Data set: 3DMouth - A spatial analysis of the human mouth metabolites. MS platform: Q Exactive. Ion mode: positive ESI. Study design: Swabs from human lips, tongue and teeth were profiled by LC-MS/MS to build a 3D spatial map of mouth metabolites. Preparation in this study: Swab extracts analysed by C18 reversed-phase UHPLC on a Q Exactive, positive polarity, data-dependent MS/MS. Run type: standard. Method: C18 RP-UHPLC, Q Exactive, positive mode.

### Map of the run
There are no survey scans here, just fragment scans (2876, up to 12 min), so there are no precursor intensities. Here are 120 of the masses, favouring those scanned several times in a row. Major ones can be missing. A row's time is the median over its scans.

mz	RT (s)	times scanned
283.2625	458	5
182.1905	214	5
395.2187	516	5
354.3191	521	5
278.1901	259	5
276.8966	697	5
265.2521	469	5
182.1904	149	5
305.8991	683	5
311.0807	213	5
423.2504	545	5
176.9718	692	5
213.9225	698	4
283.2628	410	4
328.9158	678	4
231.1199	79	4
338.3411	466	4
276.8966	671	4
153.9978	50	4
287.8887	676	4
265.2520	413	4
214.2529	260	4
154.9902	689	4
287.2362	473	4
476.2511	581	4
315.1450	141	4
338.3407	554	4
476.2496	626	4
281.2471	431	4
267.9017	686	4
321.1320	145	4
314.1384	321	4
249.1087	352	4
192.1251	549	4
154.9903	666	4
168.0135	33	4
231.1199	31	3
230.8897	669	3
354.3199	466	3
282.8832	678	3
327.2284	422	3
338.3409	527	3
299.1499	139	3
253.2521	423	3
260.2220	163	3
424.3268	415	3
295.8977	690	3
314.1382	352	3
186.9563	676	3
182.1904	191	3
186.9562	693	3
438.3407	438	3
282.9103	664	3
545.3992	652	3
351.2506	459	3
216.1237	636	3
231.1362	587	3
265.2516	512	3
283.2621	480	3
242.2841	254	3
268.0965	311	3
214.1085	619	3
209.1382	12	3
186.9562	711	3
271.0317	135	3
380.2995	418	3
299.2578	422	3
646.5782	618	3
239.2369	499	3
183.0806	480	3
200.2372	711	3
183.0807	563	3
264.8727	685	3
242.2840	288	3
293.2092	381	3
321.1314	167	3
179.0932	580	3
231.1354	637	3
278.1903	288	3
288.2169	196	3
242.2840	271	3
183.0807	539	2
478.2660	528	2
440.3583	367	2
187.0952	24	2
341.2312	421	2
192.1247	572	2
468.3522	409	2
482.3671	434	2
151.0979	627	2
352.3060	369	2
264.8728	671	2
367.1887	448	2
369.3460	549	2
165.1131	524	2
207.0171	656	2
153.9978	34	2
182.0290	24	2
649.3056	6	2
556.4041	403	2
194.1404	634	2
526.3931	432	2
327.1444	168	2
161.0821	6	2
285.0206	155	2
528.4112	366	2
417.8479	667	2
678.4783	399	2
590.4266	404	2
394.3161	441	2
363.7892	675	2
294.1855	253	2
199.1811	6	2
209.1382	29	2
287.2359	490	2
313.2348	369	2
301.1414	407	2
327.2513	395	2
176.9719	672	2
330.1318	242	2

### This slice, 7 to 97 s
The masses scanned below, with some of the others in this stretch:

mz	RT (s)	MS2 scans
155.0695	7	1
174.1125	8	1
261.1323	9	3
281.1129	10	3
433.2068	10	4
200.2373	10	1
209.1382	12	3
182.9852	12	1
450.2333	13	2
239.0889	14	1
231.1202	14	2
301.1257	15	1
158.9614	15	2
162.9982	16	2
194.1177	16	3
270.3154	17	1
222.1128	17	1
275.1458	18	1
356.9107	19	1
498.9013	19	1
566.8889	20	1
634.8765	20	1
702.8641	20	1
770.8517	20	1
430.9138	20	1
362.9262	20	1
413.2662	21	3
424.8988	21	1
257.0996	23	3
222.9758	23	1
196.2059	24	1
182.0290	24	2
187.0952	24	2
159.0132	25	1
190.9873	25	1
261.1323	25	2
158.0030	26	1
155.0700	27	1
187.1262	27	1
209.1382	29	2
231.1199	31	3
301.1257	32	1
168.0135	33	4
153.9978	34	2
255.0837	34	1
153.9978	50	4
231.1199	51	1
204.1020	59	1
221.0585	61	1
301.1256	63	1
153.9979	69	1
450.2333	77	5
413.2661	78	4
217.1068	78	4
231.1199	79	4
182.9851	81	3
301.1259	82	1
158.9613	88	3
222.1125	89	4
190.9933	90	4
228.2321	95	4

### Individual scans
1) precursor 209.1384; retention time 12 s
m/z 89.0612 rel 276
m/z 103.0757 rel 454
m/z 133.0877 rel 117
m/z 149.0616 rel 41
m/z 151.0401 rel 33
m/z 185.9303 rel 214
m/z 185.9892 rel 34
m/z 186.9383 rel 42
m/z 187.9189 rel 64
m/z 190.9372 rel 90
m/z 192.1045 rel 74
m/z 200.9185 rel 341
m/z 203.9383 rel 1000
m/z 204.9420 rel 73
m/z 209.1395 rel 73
Composition C9H21O5+; not identified further. Much of the strong signal is not assigned to this ion.

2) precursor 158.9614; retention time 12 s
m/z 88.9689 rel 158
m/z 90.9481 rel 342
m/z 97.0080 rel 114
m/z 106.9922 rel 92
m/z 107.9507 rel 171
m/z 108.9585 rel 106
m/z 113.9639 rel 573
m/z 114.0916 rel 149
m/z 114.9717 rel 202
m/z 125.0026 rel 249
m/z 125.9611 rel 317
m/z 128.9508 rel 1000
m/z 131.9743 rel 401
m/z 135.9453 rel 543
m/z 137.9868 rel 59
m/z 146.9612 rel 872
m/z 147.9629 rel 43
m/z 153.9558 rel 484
Likely salt cluster ion. Estimated probability 0.80.

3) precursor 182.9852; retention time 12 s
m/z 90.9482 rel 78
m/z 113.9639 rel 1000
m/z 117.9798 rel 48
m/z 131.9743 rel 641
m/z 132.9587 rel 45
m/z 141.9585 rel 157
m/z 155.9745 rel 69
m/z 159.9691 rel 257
Likely inorganic or metal-containing ion. Estimated probability 0.80.

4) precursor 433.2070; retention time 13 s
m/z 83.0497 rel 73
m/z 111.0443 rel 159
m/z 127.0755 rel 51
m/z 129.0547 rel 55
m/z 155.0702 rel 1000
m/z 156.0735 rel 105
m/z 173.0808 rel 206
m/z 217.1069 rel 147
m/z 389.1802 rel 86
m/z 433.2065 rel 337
Tentatively 1,4,7,14,17,20-hexaoxacyclohexacosane-8,13,21,26-tetrone, O=C1CCCCC(=O)OCCOCCOC(=O)CCCCC(=O)OCCOCCO1 (C20H32O10, [M+H]+). Estimated probability 0.67. Class: Carboxylic acids and derivatives.
Ranked candidates for C20H32O10 [M+H]+: 1,4,7,14,17,20-hexaoxacyclohexacosane-8,13,21,26-tetrone, O=C1CCCCC(=O)OCCOCCOC(=O)CCCCC(=O)OCCOCCO1, p=0.67 | something else, p=0.33

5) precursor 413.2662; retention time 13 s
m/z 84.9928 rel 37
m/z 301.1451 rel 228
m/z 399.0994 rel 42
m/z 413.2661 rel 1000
Ion formula probably C24H38NaO4+. Estimated probability 0.54.
Ranked candidates for C24H38O4 [M+Na]+: Dioctyl Phthalate, CCCCCCCCOC(=O)c1ccccc1C(=O)OCCCCCCCC, p=0.36 | Diisooctyl phthalate, CC(C)CCCCCOC(=O)c1ccccc1C(=O)OCCCCCC(C)C, p=0.03 | something else, p=0.61

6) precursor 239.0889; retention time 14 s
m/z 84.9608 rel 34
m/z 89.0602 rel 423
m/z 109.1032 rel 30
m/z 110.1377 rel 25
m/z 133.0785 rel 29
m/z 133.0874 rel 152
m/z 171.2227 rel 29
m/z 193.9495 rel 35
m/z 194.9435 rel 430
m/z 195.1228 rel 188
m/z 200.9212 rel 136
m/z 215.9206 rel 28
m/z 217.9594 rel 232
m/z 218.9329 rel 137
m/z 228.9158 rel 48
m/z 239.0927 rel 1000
Composition C10H16NaO5+; not identified further. This ion alone may not settle the call.

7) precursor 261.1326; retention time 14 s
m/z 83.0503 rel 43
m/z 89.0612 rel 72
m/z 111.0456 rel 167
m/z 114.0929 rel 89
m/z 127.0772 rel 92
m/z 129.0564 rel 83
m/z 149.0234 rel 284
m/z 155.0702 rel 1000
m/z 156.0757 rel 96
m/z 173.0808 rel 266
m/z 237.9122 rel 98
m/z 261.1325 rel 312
Likely magnesium adduct ion: MgC12H19N3O2+. Estimated probability 0.65.

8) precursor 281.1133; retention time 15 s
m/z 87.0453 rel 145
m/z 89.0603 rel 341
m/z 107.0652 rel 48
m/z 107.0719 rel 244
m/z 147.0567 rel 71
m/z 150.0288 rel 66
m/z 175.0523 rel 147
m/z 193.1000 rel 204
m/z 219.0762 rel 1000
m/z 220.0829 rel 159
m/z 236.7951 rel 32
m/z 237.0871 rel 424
Ion formula probably C13H17N2O5+. A better scan would help confirm this. Estimated probability 0.67.
Ranked candidates for C13H18N2O6 [M+H-H2O]+: Cc1ccc(NC(=O)OCCO)cc1NC(=O)OCCO, p=0.21 | something else, p=0.79

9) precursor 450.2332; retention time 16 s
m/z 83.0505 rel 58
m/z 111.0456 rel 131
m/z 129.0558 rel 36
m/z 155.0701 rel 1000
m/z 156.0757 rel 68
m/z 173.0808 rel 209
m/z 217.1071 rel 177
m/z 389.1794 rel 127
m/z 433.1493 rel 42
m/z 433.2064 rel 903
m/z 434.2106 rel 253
Precursor loses NH3 to 433.2064. [M+NH4]+ of C20H32O10, probably 1,4,7,14,17,20-hexaoxacyclohexacosane-8,13,21,26-tetrone, O=C1CCCCC(=O)OCCOCCOC(=O)CCCCC(=O)OCCOCCO1. Estimated probability 0.74. Class: Carboxylic acids and derivatives.
Ranked candidates for C20H32O10 [M+NH4]+: 1,4,7,14,17,20-hexaoxacyclohexacosane-8,13,21,26-tetrone, O=C1CCCCC(=O)OCCOCCOC(=O)CCCCC(=O)OCCOCCO1, p=0.74 | something else, p=0.26

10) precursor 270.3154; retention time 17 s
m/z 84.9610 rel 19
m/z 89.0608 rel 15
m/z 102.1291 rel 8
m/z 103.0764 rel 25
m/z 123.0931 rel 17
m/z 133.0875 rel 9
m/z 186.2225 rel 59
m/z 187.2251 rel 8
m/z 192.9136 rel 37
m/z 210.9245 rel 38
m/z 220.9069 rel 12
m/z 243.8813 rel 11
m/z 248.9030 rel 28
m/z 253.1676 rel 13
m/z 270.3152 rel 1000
Ion formula probably C18H40N+.

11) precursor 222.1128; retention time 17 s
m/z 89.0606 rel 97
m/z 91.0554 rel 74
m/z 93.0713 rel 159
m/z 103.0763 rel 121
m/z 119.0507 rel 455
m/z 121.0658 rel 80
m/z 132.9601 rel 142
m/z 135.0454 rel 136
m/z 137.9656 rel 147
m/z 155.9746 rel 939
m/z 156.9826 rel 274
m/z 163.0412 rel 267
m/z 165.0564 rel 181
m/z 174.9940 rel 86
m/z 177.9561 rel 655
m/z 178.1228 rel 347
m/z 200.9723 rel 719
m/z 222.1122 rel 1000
Precursor loses CO2 to 178.1228, C3H9N to 163.0412, C5H7NO3 to 93.0713. Composition C12H16NO3+; not identified further. A better scan would help confirm this. Much of the strong signal is not assigned to this ion.

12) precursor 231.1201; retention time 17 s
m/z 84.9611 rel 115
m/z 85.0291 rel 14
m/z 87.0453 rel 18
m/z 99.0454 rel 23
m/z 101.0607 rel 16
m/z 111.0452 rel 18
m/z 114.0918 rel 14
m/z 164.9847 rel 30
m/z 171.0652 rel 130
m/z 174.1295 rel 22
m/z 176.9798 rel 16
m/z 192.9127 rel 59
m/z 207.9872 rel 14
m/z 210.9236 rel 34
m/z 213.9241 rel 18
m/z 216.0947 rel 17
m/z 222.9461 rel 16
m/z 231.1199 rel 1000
Ion formula probably C9H20NaO5+. A better scan would help confirm this.

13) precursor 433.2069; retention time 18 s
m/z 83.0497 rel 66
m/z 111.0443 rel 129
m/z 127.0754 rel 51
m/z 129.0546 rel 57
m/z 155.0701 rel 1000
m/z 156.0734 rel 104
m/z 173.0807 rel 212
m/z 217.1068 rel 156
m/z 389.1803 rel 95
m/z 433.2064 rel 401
Tentatively 1,4,7,14,17,20-hexaoxacyclohexacosane-8,13,21,26-tetrone, O=C1CCCCC(=O)OCCOCCOC(=O)CCCCC(=O)OCCOCCO1 (C20H32O10, [M+H]+). Estimated probability 0.67.
Ranked candidates for C20H32O10 [M+H]+: 1,4,7,14,17,20-hexaoxacyclohexacosane-8,13,21,26-tetrone, O=C1CCCCC(=O)OCCOCCOC(=O)CCCCC(=O)OCCOCCO1, p=0.67 | something else, p=0.33

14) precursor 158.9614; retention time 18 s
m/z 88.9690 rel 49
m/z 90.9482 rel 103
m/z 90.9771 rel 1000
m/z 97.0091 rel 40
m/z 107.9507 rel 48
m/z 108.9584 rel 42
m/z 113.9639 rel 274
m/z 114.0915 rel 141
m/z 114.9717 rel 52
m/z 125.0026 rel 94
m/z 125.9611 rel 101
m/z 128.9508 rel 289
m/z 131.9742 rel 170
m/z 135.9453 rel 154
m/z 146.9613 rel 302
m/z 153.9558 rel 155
Likely salt cluster ion. Estimated probability 0.80.

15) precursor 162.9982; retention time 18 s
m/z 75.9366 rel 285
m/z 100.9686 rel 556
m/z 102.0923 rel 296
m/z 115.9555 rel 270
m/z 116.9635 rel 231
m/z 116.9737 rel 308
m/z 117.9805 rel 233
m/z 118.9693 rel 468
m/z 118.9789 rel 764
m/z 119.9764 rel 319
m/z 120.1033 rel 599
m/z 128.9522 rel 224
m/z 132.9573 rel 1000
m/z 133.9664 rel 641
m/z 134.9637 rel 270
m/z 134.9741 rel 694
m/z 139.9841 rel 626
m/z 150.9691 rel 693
Likely inorganic or metal-containing ion. Estimated probability 0.80.

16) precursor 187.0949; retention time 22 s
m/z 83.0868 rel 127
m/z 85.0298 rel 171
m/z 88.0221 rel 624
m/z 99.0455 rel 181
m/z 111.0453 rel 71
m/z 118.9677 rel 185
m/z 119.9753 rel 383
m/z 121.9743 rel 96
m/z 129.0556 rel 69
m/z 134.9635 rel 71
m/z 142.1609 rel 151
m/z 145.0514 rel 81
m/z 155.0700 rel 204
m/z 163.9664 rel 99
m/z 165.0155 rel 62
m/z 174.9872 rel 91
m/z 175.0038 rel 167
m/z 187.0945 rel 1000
Precursor loses CH4O to 155.0700. Formula: undetermined. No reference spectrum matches.

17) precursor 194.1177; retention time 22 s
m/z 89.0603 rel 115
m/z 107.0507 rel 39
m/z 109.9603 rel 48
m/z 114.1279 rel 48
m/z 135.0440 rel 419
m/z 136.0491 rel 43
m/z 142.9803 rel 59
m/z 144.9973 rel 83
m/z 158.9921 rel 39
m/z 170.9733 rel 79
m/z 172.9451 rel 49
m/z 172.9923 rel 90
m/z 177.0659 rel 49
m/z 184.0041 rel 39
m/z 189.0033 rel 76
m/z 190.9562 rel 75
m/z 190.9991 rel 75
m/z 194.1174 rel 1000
Precursor loses C3H9N to 135.0440. Ion formula probably C11H16NO2+.

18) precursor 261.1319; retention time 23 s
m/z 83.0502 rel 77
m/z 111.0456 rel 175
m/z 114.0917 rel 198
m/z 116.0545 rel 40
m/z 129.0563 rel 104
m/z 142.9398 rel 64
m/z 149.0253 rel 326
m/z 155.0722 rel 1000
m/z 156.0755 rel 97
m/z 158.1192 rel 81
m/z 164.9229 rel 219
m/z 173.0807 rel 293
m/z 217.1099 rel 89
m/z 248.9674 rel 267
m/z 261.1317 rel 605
Likely magnesium adduct ion: MgC12H19N3O2+. Estimated probability 0.65.

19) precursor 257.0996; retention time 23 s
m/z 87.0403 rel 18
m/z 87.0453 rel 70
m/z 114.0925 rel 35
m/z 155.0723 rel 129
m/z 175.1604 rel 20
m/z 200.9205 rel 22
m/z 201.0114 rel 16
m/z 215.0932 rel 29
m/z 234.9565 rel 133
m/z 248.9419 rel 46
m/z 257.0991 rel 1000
Ion formula probably C10H18NaO6+.

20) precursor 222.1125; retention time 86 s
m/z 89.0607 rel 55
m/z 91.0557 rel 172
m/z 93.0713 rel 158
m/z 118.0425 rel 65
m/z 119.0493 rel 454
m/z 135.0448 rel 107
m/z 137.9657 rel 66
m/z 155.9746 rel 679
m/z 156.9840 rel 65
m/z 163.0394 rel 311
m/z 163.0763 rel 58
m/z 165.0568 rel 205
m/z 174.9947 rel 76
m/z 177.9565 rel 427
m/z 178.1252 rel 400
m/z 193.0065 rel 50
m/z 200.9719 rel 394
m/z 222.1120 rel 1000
Precursor loses C3H9N to 163.0394, C5H7NO3 to 93.0713. Composition C12H16NO3+; not identified further. Estimated probability 0.96.

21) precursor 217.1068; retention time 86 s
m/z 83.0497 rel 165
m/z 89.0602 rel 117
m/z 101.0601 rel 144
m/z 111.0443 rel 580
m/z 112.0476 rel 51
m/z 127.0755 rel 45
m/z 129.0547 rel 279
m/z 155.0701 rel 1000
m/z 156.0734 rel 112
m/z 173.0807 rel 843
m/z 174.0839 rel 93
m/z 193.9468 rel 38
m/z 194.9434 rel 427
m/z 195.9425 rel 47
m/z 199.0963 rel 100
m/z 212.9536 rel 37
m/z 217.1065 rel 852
Precursor loses H2O to 199.0963. Ion formula probably C10H17O5+. Estimated probability 0.86.

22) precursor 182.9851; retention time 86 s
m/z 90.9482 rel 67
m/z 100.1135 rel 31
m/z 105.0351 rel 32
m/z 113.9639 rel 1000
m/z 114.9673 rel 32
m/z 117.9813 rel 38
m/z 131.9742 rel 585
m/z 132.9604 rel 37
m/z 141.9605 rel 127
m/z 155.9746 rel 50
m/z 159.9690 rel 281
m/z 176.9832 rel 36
Likely inorganic or metal-containing ion. Estimated probability 0.80.

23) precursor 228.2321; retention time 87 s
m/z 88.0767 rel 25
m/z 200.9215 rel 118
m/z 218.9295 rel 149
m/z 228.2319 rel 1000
Likely inorganic or metal-containing ion. A better scan would help confirm this. Estimated probability 0.78.

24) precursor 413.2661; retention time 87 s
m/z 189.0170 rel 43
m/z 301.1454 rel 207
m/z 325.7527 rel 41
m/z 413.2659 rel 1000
Ion C24H38NaO4+, likely [M+Na]+ of C24H38O4; structure open. Estimated probability 0.78.

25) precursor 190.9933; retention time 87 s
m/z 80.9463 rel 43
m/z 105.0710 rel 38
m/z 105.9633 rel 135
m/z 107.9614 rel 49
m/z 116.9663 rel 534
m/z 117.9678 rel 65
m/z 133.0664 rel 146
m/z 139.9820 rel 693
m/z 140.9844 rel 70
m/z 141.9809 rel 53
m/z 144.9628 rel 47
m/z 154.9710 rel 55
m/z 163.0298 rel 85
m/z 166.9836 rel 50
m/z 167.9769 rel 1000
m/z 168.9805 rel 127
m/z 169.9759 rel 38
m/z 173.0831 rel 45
Likely inorganic or metal-containing ion. Estimated probability 0.80.

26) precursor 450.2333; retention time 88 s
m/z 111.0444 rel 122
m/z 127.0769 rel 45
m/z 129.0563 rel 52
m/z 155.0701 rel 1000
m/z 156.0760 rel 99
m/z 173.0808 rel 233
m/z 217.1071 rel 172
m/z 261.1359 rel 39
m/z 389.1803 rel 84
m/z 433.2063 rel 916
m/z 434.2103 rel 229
Precursor loses NH3 to 433.2063. [M+NH4]+ of C20H32O10, probably 1,4,7,14,17,20-hexaoxacyclohexacosane-8,13,21,26-tetrone, O=C1CCCCC(=O)OCCOCCOC(=O)CCCCC(=O)OCCOCCO1. Estimated probability 0.74.
Ranked candidates for C20H32O10 [M+NH4]+: 1,4,7,14,17,20-hexaoxacyclohexacosane-8,13,21,26-tetrone, O=C1CCCCC(=O)OCCOCCOC(=O)CCCCC(=O)OCCOCCO1, p=0.74 | something else, p=0.26

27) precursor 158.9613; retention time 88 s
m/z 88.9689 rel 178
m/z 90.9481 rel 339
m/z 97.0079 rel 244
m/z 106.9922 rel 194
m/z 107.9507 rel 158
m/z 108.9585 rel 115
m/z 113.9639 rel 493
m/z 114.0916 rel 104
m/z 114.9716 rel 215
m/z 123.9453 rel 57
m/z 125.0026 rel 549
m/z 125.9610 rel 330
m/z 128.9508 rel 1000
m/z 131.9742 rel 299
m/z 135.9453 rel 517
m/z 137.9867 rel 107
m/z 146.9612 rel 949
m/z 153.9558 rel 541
Likely salt cluster ion. Estimated probability 0.80.

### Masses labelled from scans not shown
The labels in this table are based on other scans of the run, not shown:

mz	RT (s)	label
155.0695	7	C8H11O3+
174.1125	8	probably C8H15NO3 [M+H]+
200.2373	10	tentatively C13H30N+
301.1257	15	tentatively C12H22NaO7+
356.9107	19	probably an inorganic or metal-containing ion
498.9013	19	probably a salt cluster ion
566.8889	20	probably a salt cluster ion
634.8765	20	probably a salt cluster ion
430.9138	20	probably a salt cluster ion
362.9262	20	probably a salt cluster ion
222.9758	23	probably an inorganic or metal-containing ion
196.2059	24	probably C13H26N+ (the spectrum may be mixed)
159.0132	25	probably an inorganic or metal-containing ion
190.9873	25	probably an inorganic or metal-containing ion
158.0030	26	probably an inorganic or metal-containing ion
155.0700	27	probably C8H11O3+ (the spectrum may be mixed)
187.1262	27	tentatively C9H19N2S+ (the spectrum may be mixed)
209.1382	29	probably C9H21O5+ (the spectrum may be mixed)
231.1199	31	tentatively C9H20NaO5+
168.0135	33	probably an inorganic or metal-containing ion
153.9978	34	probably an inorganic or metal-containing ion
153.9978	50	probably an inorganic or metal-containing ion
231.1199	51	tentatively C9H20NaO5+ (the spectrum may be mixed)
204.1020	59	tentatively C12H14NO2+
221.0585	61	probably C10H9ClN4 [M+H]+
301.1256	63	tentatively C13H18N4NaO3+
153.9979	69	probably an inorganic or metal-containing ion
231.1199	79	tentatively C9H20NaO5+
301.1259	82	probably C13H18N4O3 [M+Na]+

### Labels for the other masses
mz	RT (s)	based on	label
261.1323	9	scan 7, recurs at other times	probably a magnesium adduct ion (perhaps background, or a peak's tail)
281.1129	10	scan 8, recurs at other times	tentatively C13H17N2O5+ (perhaps background, or a peak's tail)
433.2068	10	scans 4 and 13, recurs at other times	tentatively 1,4,7,14,17,20-hexaoxacyclohexacosane-8,13,21,26-tetrone, C20H32O10 [M+H]+, usually a lab contaminant (perhaps background, or a peak's tail)
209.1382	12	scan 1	probably C9H21O5+ (the spectrum may be mixed)
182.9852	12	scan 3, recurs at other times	probably an inorganic or metal-containing ion (perhaps background, or a peak's tail)
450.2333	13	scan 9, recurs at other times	likely 1,4,7,14,17,20-hexaoxacyclohexacosane-8,13,21,26-tetrone, C20H32O10 [M+NH4]+, usually a lab contaminant (perhaps background, or a peak's tail)
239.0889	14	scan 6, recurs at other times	probably C10H16NaO5+ (perhaps background, or a peak's tail)
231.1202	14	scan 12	tentatively C9H20NaO5+
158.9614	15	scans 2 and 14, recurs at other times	probably a salt cluster ion (perhaps background, or a peak's tail)
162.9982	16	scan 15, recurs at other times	probably an inorganic or metal-containing ion (perhaps background, or a peak's tail)
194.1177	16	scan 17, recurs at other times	tentatively C11H16NO2+ (perhaps background, or a peak's tail)
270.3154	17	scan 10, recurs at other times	tentatively C18H40N+ (perhaps background, or a peak's tail)
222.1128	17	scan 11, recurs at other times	probably C12H16NO3+ (the spectrum may be mixed) (perhaps background, or a peak's tail)
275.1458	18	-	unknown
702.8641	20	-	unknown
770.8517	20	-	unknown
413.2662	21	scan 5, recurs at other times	tentatively C24H38NaO4+ (perhaps background, or a peak's tail)
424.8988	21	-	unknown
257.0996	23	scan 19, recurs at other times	tentatively C10H18NaO6+ (perhaps background, or a peak's tail)
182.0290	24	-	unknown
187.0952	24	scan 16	unknown
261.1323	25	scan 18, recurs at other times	probably a magnesium adduct ion (perhaps background, or a peak's tail)
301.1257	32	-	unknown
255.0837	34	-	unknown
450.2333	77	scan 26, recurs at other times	likely 1,4,7,14,17,20-hexaoxacyclohexacosane-8,13,21,26-tetrone, C20H32O10 [M+NH4]+, usually a lab contaminant (perhaps background, or a peak's tail)
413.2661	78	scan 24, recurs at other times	probably C24H38O4 [M+Na]+ (perhaps background, or a peak's tail)
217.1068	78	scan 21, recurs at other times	tentatively C10H17O5+ (perhaps background, or a peak's tail)
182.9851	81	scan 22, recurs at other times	probably an inorganic or metal-containing ion (perhaps background, or a peak's tail)
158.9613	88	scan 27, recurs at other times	probably a salt cluster ion (perhaps background, or a peak's tail)
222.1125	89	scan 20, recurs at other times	C12H16NO3+ (perhaps background, or a peak's tail)
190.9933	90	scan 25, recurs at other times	probably an inorganic or metal-containing ion (perhaps background, or a peak's tail)
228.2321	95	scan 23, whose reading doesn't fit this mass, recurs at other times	unknown (perhaps background, or a peak's tail)